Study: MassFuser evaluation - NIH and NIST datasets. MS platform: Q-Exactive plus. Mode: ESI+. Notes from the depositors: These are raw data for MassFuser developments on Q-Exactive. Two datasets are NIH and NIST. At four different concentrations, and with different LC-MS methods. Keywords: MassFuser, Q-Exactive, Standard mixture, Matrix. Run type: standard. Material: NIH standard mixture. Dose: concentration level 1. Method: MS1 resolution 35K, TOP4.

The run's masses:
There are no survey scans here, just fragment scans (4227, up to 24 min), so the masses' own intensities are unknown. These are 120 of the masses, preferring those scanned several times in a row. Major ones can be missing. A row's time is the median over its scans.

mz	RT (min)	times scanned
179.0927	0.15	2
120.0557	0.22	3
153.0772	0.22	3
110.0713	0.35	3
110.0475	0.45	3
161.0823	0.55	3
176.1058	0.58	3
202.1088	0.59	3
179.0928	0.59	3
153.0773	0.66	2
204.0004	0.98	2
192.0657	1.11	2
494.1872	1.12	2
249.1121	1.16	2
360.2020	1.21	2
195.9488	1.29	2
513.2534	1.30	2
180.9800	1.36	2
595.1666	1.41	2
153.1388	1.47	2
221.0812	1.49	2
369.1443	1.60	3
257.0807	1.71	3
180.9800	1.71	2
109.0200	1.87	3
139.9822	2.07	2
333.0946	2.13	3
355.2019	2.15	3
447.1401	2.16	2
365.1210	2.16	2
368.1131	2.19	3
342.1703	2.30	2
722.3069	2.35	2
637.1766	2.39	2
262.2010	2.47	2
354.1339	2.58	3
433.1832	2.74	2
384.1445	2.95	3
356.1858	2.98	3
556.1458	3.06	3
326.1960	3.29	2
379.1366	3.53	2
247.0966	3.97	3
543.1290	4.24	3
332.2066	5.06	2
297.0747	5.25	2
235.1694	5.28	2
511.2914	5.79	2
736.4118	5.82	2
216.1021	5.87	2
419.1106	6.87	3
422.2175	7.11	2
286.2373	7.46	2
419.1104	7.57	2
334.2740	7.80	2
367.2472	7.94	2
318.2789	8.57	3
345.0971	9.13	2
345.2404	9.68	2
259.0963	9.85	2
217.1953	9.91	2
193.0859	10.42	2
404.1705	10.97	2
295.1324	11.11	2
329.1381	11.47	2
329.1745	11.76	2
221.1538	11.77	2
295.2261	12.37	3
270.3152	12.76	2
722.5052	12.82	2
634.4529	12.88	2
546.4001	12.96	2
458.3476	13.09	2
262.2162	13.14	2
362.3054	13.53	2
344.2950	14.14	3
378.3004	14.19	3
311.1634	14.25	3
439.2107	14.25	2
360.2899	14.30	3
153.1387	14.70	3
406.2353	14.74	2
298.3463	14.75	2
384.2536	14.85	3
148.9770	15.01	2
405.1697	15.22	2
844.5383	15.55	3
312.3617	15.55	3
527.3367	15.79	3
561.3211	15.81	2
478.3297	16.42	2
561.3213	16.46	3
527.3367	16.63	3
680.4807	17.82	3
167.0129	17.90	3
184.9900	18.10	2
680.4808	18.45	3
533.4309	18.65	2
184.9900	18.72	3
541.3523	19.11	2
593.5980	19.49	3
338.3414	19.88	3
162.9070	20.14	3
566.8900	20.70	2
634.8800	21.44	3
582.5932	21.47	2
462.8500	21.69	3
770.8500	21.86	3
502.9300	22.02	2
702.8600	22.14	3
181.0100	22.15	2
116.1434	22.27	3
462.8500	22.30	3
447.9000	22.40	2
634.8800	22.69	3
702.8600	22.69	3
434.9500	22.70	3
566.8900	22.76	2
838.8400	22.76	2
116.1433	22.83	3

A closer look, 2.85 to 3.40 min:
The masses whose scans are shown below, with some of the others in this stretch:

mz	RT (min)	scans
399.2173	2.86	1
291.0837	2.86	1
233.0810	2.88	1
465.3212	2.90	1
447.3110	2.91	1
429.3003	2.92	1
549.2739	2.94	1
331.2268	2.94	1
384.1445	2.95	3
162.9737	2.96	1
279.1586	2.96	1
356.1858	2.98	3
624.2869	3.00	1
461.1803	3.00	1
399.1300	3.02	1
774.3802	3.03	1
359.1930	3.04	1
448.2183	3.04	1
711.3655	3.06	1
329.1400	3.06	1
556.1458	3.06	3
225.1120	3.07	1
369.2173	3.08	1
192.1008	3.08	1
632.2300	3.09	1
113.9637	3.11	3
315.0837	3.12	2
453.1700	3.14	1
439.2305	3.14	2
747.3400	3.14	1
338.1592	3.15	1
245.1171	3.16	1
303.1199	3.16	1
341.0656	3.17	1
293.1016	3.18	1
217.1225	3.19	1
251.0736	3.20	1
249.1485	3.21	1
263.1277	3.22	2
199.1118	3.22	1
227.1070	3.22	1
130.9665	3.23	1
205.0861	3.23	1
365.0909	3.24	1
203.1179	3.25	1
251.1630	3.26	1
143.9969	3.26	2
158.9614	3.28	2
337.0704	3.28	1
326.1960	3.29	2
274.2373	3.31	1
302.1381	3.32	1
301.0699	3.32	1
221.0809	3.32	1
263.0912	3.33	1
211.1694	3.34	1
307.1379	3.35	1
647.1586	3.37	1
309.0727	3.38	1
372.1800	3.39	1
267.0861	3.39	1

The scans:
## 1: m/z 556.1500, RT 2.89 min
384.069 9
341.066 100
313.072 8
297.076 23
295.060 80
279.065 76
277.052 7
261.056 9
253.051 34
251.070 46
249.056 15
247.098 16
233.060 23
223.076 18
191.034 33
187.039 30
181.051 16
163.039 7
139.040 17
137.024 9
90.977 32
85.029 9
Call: Low-mass fragments fit 139.040 C7H7O3+, 85.029 C4H5O2+. No confident formula. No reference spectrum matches.

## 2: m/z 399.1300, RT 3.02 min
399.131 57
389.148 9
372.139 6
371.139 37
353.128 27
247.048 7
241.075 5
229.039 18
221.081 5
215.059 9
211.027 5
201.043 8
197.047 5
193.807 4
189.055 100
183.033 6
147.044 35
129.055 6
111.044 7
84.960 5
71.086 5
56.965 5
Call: Low-mass fragments fit 129.055 C6H9O3+, 111.044 C6H7O2+. No confident formula. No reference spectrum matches.

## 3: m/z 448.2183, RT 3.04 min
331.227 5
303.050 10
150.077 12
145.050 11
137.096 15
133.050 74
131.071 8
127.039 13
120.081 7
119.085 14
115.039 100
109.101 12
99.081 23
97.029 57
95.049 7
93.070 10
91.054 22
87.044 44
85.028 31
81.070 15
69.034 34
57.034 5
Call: C20H34NO10+; most likely C20H30O10 as [M+NH4]+. No structure assigned.
Fragment ions: 57.034 = C3H5O+; 69.034 = C4H5O+; 81.070 = C6H9+; 85.028 = C4H5O2+; 87.044 = C4H7O2+; 91.054 = C7H7+; 93.070 = C7H9+; 95.049 = C6H7O+; 97.029 = C5H5O2+; 99.081 = C6H11O+; 109.101 = C8H13+; 115.039 = C5H7O3+; 119.085 = C9H11+; 127.039 = C6H7O3+; 131.071 = C6H11O3+; 133.050 = C5H9O4+; 137.096 = C9H13O+; 145.050 = C6H9O4+; 150.077 = C5H12NO4+
Candidates for C20H30O10 [M+NH4]+, with the chance of each: CCCC#CC#CCCOC1OC(COC2OCC(O)(CO)C2O)C(O)C(O)C1O (in silico), p=0.09; OCC1(O)COC(OCC2OC(OCCCc3ccccc3)C(O)C(O)C2O)C1O (in silico), p=0.03; other, p=0.88

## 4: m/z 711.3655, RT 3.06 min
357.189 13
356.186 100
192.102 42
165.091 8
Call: Composition C42H51N2O8+; not identified further.
Fragment ions: 165.091 = C10H13O2+; 192.102 = C11H14NO2+; 356.186 = C21H26NO4+

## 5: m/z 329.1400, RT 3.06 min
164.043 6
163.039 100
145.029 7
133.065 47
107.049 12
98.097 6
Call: C19H21O5+; most likely C19H20O5 as [M+H]+. No structure assigned. Class: Diarylheptanoids.
Fragment ions: 107.049 = C7H7O+; 133.065 = C9H9O+ (loss of C10H12O4); 145.029 = C9H5O2+ (loss of C10H16O3); 163.039 = C9H7O3+ (loss of C10H14O2)
Candidates for C19H20O5 [M+H]+, with the chance of each: O=C(C=Cc1ccc(O)c(O)c1)CC(O)CCc1ccc(O)cc1, p=0.49; other, p=0.51

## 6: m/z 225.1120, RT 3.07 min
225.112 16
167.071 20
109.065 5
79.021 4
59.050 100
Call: Composition C12H17O4+; not identified further.
Fragment ions: 59.050 = C3H7O+ (loss of C9H10O3); 109.065 = C7H9O+ (loss of C5H8O3); 167.071 = C9H11O3+ (loss of C3H6O); 225.112 = precursor

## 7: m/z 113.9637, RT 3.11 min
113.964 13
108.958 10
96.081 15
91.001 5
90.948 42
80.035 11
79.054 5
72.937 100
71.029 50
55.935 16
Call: Probably not a sample metabolite as such: iron adduct ion, FeC2H4NO+.

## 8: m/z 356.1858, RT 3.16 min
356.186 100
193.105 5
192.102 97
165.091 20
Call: [M+H]+, C21H25NO4, COc1ccc2c(c1OC)CN1CCc3cc(OC)c(OC)cc3C1C2, Tetrahydropalmatine [level 2].
Fragment ions: 165.091 = C10H13O2+ (loss of C11H13NO2); 192.102 = C11H14NO2+ (loss of C10H12O2); 356.186 = precursor

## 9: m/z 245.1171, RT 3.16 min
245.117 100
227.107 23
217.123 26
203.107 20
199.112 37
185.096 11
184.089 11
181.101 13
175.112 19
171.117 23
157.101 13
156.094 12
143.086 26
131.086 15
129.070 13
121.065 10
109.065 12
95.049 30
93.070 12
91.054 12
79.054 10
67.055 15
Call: Composition C15H17O3+; not identified further.
Fragment ions: 67.055 = C5H7+ (loss of C10H10O3); 79.054 = C6H7+ (loss of C9H10O3); 91.054 = C7H7+ (loss of C8H10O3); 93.070 = C7H9+ (loss of C8H8O3); 95.049 = C6H7O+ (loss of C9H10O2); 109.065 = C7H9O+ (loss of C8H8O2); 121.065 = C8H9O+ (loss of C7H8O2); 129.070 = C10H9+ (loss of C5H8O3); 131.086 = C10H11+ (loss of C5H6O3); 143.086 = C11H11+ (loss of C4H6O3); 156.094 = C12H12+•; 157.101 = C12H13+ (loss of C3H4O3); 171.117 = C13H15+ (loss of C2H2O3); 175.112 = C12H15O+ (loss of C3H2O2); 181.101 = C14H13+ (loss of CH2O2 + H2O); 184.089 = C13H12O+•; 185.096 = C13H13O+ (loss of C2H4O2); 199.112 = C14H15O+ (loss of CH2O2); 203.107 = C13H15O2+ (loss of C2H2O); 217.123 = C14H17O2+ (loss of CO); 227.107 = C15H15O2+ (loss of H2O); 245.117 = precursor

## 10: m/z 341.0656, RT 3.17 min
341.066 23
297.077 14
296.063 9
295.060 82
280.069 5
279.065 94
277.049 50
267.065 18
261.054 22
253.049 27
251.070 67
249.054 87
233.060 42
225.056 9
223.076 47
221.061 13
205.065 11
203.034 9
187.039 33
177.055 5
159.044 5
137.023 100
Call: Composition C18H13O7+; not identified further.
Fragment ions: 137.023 = C7H5O3+; 159.044 = C10H7O2+ (loss of C8H6O5); 177.055 = C10H9O3+ (loss of C8H4O4); 187.039 = C11H7O3+ (loss of C7H6O4); 203.034 = C11H7O4+ (loss of C7H6O3); 205.065 = C15H9O+ (loss of C3H4O6); 221.061 = C15H9O2+ (loss of C3H4O5); 223.076 = C15H11O2+ (loss of C3H2O5); 233.060 = C16H9O2+ (loss of C2H4O5); 249.054 = C16H9O3+ (loss of C2H4O4); 251.070 = C16H11O3+ (loss of C2H2O4); 253.049 = C15H9O4+ (loss of C3H4O3); 261.054 = C17H9O3+ (loss of CH4O4); 267.065 = C16H11O4+ (loss of C2H2O3); 277.049 = C17H9O4+ (loss of CH2O2 + H2O); 279.065 = C17H11O4+ (loss of CH2O3); 295.060 = C17H11O5+ (loss of CH2O2); 297.077 = C17H13O5+ (loss of CO2); 341.066 = precursor

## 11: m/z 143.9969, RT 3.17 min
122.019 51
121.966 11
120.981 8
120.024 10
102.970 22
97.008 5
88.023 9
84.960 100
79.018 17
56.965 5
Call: Likely inorganic or metal-containing ion. A better scan would help confirm this.

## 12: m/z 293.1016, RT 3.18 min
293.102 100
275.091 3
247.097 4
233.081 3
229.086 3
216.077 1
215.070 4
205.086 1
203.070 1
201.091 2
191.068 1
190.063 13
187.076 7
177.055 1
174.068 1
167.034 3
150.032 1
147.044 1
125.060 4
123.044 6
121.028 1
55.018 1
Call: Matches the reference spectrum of 5-hydroxy-7-(hydroxymethyl)-2-methyl-2-(5-oxooxolan-2-yl)-3H-chromen-4-one. Formula C15H16O6, ion [M+H]+, structure CC1(C2CCC(=O)O2)CC(=O)c2c(O)cc(CO)cc2O1.
Fragment ions: 55.018 = C3H3O+; 121.028 = C7H5O2+ (loss of C8H12O4); 123.044 = C7H7O2+ (loss of C8H10O4); 125.060 = C7H9O2+ (loss of C8H8O4); 147.044 = C9H7O2+ (loss of C6H10O4); 167.034 = C8H7O4+ (loss of C7H10O2); 187.076 = C12H11O2+ (loss of C3H6O4); 190.063 = C11H10O3+•; 201.091 = C13H13O2+ (loss of C2H4O4); 203.070 = C12H11O3+ (loss of C3H6O3); 205.086 = C12H13O3+ (loss of C3H4O3); 215.070 = C13H11O3+ (loss of C2H6O3); 229.086 = C14H13O3+ (loss of CH2O2 + H2O); 233.081 = C13H13O4+ (loss of C2H4O2); 247.097 = C14H15O4+ (loss of CH2O2); 275.091 = C15H15O5+ (loss of H2O); 293.102 = precursor

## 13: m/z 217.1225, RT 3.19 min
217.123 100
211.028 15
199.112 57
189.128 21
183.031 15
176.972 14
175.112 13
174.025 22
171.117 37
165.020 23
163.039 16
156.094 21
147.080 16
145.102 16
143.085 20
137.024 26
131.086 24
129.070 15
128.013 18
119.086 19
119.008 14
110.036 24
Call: Composition C14H17O2+; not identified further.
Fragment ions: 110.036 = C6H6O2+•; 119.086 = C9H11+ (loss of C5H6O2); 129.070 = C10H9+ (loss of C4H8O2); 131.086 = C10H11+ (loss of C4H6O2); 143.085 = C11H11+ (loss of C3H6O2); 145.102 = C11H13+ (loss of C3H4O2); 147.080 = C10H11O+ (loss of C4H6O); 156.094 = C12H12+•; 171.117 = C13H15+ (loss of CH2O2); 175.112 = C12H15O+ (loss of C2H2O); 189.128 = C13H17O+ (loss of CO); 199.112 = C14H15O+ (loss of H2O); 217.123 = precursor

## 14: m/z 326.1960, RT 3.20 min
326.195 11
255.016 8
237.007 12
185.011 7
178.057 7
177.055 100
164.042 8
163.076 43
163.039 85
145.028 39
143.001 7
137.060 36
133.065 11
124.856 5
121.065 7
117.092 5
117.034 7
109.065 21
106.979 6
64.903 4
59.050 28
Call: [M+H-H2O]+ of C17H29NO6; a weak lead is CCC=C(C)C(O)C(C)C(=O)NCC(=O)C(C)C(O)C(C)C(=O)O or something close to it. A better scan would help confirm this.
Fragment ions: 59.050 = C3H7O+; 109.065 = C7H9O+; 117.034 = C8H5O+; 117.092 = C6H13O2+; 121.065 = C8H9O+; 133.065 = C9H9O+ (loss of C8H19NO4); 137.060 = C8H9O2+ (loss of C9H19NO3); 145.028 = C9H5O2+; 163.039 = C9H7O3+; 163.076 = C10H11O2+ (loss of C7H17NO3); 177.055 = C10H9O3+; 326.195 = precursor
Candidates, with the chance of each: CCC=C(C)C(O)C(C)C(=O)NCC(=O)C(C)C(O)C(C)C(=O)O as [M+H-H2O]+, p=0.25; CCC(O)C(C)=CC(C)C(=O)NCC(=O)C(C)C(O)C(C)C(=O)O as [M+H-H2O]+, p=0.08; CC=CC(C)=CC(C)C(=O)NCC(=O)C(C)C(O)C(C)C(=O)O as [M+H]+ (in silico), p=0.04; Alpiniamide C, CCC=C(C)C(O)C(C)C(=O)NCC(=O)C(C)=CC(C)C(=O)O as [M+H]+, p=0.03; other, p=0.60

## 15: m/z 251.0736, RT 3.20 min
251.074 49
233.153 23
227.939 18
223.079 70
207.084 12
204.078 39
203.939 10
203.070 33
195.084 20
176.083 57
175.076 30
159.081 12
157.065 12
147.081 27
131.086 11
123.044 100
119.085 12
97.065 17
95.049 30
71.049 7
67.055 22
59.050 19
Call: Formula only (level 4): ion C13H15O3S+; adduct uncertain.
Fragment ions: 59.050 = C3H7O+ (loss of C10H8O2S); 67.055 = C5H7+ (loss of C8H8O3S); 71.049 = C4H7O+ (loss of C9H8O2S); 95.049 = C6H7O+ (loss of C7H8O2S); 97.065 = C6H9O+ (loss of C7H6O2S); 119.085 = C9H11+ (loss of C4H4O3S); 123.044 = C7H7O2+ (loss of C6H8OS); 131.086 = C10H11+ (loss of C3H4O3S); 147.081 = C10H11O+ (loss of C3H4O2S); 157.065 = C11H9O+ (loss of C2H6O2S); 159.081 = C11H11O+ (loss of C2H4O2S); 175.076 = C11H11O2+ (loss of C2H4OS); 176.083 = C11H12O2+•; 195.084 = C11H15OS+ (loss of C2O2); 203.070 = C12H11O3+ (loss of CH4S); 204.078 = C12H12O3+•; 207.084 = C12H15OS+ (loss of CO2); 223.079 = C12H15O2S+ (loss of CO); 251.074 = precursor

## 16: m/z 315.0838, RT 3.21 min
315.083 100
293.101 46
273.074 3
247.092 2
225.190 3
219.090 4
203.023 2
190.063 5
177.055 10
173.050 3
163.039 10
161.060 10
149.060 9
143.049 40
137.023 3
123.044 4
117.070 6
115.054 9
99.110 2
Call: Composition C15H16NaO6+; not identified further. This ion alone may not settle the call.
Fragment ions: 115.054 = C9H7+; 117.070 = C9H9+ (loss of C6H7NaO6); 123.044 = C7H7O2+ (loss of C8H9NaO4); 137.023 = C7H5O3+ (loss of C8H11NaO3); 143.049 = C10H7O+ (loss of C5H9NaO5); 149.060 = C9H9O2+ (loss of C6H7NaO4); 161.060 = C10H9O2+ (loss of C5H7NaO4); 163.039 = C9H7O3+ (loss of C6H9NaO3); 177.055 = C10H9O3+ (loss of C5H7NaO3); 190.063 = C11H10O3+•; 273.074 = C13H14NaO5+ (loss of C2H2O); 315.083 = precursor

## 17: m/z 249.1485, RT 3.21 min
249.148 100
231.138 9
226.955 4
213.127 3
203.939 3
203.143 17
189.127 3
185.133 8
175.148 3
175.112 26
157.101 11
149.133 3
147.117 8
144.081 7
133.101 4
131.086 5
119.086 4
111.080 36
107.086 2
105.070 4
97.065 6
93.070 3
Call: C15H21O3+; most likely C15H20O3 as [M+H]+. No structure assigned. Class: Prenol lipids.
Fragment ions: 93.070 = C7H9+ (loss of C8H12O3); 97.065 = C6H9O+ (loss of C9H12O2); 105.070 = C8H9+ (loss of C7H12O3); 107.086 = C8H11+ (loss of C7H10O3); 111.080 = C7H11O+ (loss of C8H10O2); 119.086 = C9H11+ (loss of C6H10O3); 131.086 = C10H11+ (loss of C5H10O3); 133.101 = C10H13+ (loss of C5H8O3); 147.117 = C11H15+ (loss of C4H6O3); 149.133 = C11H17+ (loss of C4H4O3); 157.101 = C12H13+ (loss of C3H8O3); 175.112 = C12H15O+ (loss of C3H6O2); 175.148 = C13H19+ (loss of C2H2O3); 185.133 = C14H17+ (loss of CH2O2 + H2O); 189.127 = C13H17O+ (loss of C2H4O2); 203.143 = C14H19O+ (loss of CH2O2); 213.127 = C15H17O+ (loss of 2 H2O); 231.138 = C15H19O2+ (loss of H2O); 249.148 = precursor
Candidates for C15H20O3 [M+H]+, with the chance of each: 3-Oxoalloalantolactone, CC1=C2CC3C(CC2(C)CCC1=O)OC(=O)C3C, p=0.07; CC1CC2OC(=O)C(C)C2CC2(C)CC(=O)C=C12, p=0.03; other, p=0.90

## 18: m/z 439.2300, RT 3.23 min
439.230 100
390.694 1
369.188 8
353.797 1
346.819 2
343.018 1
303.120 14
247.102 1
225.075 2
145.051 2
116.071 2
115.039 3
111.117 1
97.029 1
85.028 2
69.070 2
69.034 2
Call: Low-mass fragments fit 116.071 C5H10NO2+, 115.039 C5H7O3+, 111.117 C8H15+, 97.029 C5H5O2+, 85.028 C4H5O2+, 69.070 C5H9+, 69.034 C4H5O+. No confident formula. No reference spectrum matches.

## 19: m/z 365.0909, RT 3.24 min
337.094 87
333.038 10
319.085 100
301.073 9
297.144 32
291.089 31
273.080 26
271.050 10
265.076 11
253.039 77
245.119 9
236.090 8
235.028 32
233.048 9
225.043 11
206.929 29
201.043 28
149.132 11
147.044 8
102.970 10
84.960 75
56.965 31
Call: Mass differences fit CH2O2 to 319.085. Low-mass fragments fit 149.132 C11H17+. Tentative formulas, best first: C14H21O9S+ 0.12. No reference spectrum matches.

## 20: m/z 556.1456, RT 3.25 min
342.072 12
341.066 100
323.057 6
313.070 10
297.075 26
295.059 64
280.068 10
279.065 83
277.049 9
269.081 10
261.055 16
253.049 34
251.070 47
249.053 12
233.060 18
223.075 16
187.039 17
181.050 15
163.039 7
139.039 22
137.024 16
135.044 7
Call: [M+NH4]+ of Lithospermic acid (C27H22O12); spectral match. O=C(C=Cc1ccc(O)c2c1C(C(=O)O)C(c1ccc(O)c(O)c1)O2)OC(Cc1ccc(O)c(O)c1)C(=O)O Alternative with the same formula: O=C(O)C=Cc1ccc(O)c2c1C(C(=O)OC(Cc1ccc(O)c(O)c1)C(=O)O)C(c1ccc(O)c(O)c1)O2.
Fragment ions: 135.044 = C8H7O2+; 137.024 = C7H5O3+; 139.039 = C7H7O3+; 163.039 = C9H7O3+; 181.050 = C9H9O4+; 187.039 = C11H7O3+; 223.075 = C15H11O2+; 233.060 = C16H9O2+; 251.070 = C16H11O3+; 253.049 = C15H9O4+; 261.055 = C17H9O3+; 269.081 = C16H13O4+; 277.049 = C17H9O4+; 279.065 = C17H11O4+; 295.059 = C17H11O5+; 297.075 = C17H13O5+; 313.070 = C17H13O6+; 323.057 = C18H11O6+; 341.066 = C18H13O7+

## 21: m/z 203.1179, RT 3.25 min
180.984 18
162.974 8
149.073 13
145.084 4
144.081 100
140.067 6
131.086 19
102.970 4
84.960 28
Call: Ion formula probably C12H15N2O+. This spectrum alone may not be enough to confirm it.
Fragment ions: 131.086 = C10H11+ (loss of C2H4N2O); 144.081 = C10H10N+ (loss of C2H5NO)
Candidates for C12H14N2O [M+H]+, with the chance of each: N-Acetyltryptamine, CC(=O)NCCc1c[nH]c2ccccc12, p=0.27; other, p=0.73

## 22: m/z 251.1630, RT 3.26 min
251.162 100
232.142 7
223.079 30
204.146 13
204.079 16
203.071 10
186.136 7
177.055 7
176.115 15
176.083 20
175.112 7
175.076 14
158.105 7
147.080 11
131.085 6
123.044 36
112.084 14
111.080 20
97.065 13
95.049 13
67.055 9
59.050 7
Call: Low-mass fragments fit 131.085 C10H11+, 123.044 C7H7O2+, 111.080 C7H11O+, 97.065 C6H9O+, 95.049 C6H7O+, 67.055 C5H7+, 59.050 C3H7O+. No confident formula. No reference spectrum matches.

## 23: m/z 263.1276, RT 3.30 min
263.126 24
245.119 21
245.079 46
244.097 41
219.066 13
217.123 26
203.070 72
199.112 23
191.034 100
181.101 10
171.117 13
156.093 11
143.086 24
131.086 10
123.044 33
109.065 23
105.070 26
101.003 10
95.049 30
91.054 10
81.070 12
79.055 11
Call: C15H19O4+; most likely C15H18O4 as [M+H]+. No structure assigned.
Fragment ions: 79.055 = C6H7+ (loss of C9H12O4); 81.070 = C6H9+ (loss of C9H10O4); 91.054 = C7H7+ (loss of C8H12O4); 95.049 = C6H7O+ (loss of C9H12O3); 105.070 = C8H9+ (loss of C7H10O4); 109.065 = C7H9O+ (loss of C8H10O3); 123.044 = C7H7O2+ (loss of C8H12O2); 131.086 = C10H11+ (loss of C5H8O4); 143.086 = C11H11+ (loss of C4H8O4); 156.093 = C12H12+•; 171.117 = C13H15+ (loss of C2H4O4); 181.101 = C14H13+; 191.034 = C10H7O4+ (loss of C5H12); 199.112 = C14H15O+ (loss of CH2O2 + H2O); 203.070 = C12H11O3+ (loss of C3H8O); 217.123 = C14H17O2+ (loss of CH2O2); 219.066 = C12H11O4+ (loss of C3H8); 263.126 = precursor

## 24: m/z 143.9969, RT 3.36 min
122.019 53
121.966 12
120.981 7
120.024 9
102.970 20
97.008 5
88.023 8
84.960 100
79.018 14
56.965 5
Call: Likely inorganic or metal-containing ion. A better scan would help confirm this.

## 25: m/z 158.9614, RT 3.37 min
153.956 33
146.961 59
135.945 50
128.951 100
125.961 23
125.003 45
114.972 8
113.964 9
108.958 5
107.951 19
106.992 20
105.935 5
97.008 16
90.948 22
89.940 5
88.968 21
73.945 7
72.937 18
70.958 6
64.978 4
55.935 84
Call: Likely salt cluster ion.

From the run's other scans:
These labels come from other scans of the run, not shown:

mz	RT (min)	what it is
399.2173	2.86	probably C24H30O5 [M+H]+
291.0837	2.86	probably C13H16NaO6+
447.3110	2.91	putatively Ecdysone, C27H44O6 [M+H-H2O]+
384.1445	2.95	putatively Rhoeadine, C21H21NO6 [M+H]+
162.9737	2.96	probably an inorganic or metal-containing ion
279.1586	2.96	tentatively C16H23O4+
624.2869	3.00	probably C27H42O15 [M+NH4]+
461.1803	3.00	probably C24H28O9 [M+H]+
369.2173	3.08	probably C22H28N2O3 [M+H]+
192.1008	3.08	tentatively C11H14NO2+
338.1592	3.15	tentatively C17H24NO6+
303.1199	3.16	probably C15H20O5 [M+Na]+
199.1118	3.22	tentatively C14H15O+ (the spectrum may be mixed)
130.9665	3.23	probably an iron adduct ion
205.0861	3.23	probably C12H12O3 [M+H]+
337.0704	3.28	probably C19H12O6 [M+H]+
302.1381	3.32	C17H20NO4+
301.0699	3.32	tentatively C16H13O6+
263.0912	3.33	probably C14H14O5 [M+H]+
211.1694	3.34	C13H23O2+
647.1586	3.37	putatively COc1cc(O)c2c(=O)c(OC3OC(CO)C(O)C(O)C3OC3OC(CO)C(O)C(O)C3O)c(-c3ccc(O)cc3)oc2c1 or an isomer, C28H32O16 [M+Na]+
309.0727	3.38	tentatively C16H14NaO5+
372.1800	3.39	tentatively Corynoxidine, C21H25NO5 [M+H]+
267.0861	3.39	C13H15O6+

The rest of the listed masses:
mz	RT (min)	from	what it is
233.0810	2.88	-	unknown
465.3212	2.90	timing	probably [M+H]+ of the molecule that gives 447.3110 (putatively Ecdysone)
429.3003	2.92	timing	probably [M+H-2H2O]+ of the molecule that gives 447.3110 (putatively Ecdysone)
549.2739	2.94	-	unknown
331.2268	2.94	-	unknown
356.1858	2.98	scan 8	putatively Tetrahydropalmatine, C21H25NO4 [M+H]+
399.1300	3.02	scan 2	unknown
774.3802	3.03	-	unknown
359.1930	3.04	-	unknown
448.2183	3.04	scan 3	probably C20H30O10 [M+NH4]+
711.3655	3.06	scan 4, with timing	probably [2M+H]+ of the molecule that gives 356.1858 (putatively Tetrahydropalmatine)
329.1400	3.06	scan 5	probably C19H20O5 [M+H]+
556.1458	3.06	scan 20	putatively Lithospermic acid or an isomer, C27H22O12 [M+NH4]+
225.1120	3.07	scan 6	C12H17O4+
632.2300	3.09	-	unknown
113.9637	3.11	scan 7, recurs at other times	probably an iron adduct ion (perhaps background, or a peak's tail)
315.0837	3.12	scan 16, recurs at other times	probably C15H16NaO6+ (perhaps background, or a peak's tail)
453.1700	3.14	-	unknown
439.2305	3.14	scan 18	unknown
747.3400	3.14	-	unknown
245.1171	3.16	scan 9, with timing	probably [M+H-H2O]+ of the molecule that gives 263.1277 (C15H18O4)
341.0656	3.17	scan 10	C18H13O7+
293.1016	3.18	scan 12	putatively 5-hydroxy-7-(hydroxymethyl)-2-methyl-2-(5-oxooxolan-2-yl)-3H-chromen-4-one, C15H16O6 [M+H]+
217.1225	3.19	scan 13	C14H17O2+
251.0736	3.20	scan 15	C13H15O3S+
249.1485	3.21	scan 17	probably C15H20O3 [M+H]+
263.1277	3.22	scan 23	probably C15H18O4 [M+H]+
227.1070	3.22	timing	probably [M+H-2H2O]+ of the molecule that gives 263.1277 (C15H18O4)
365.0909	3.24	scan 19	unknown
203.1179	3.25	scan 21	tentatively C12H15N2O+
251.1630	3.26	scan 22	unknown
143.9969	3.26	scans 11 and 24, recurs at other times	probably an inorganic or metal-containing ion (perhaps background, or a peak's tail)
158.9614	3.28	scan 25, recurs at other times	probably a salt cluster ion (perhaps background, or a peak's tail)
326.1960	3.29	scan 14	tentatively CCC=C(C)C(O)C(C)C(=O)NCC(=O)C(C)C(O)C(C)C(=O)O or an isomer, C17H29NO6 [M+H-H2O]+
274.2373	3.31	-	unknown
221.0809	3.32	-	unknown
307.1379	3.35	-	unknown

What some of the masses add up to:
- At 2.91 min, 3 masses probably come from one molecule, putatively Ecdysone (C27H44O6): 447.3110 [M+H-H2O]+, 465.3212 [M+H]+ and 429.3003 [M+H-2H2O]+.
- At 2.98 min, 2 masses probably come from one molecule, putatively Tetrahydropalmatine (C21H25NO4): 356.1858 [M+H]+ and 711.3655 [2M+H]+.
- At 3.22 min, 3 masses probably come from one molecule, C15H18O4: 263.1277 [M+H]+, 245.1171 [M+H-H2O]+ and 227.1070 [M+H-2H2O]+.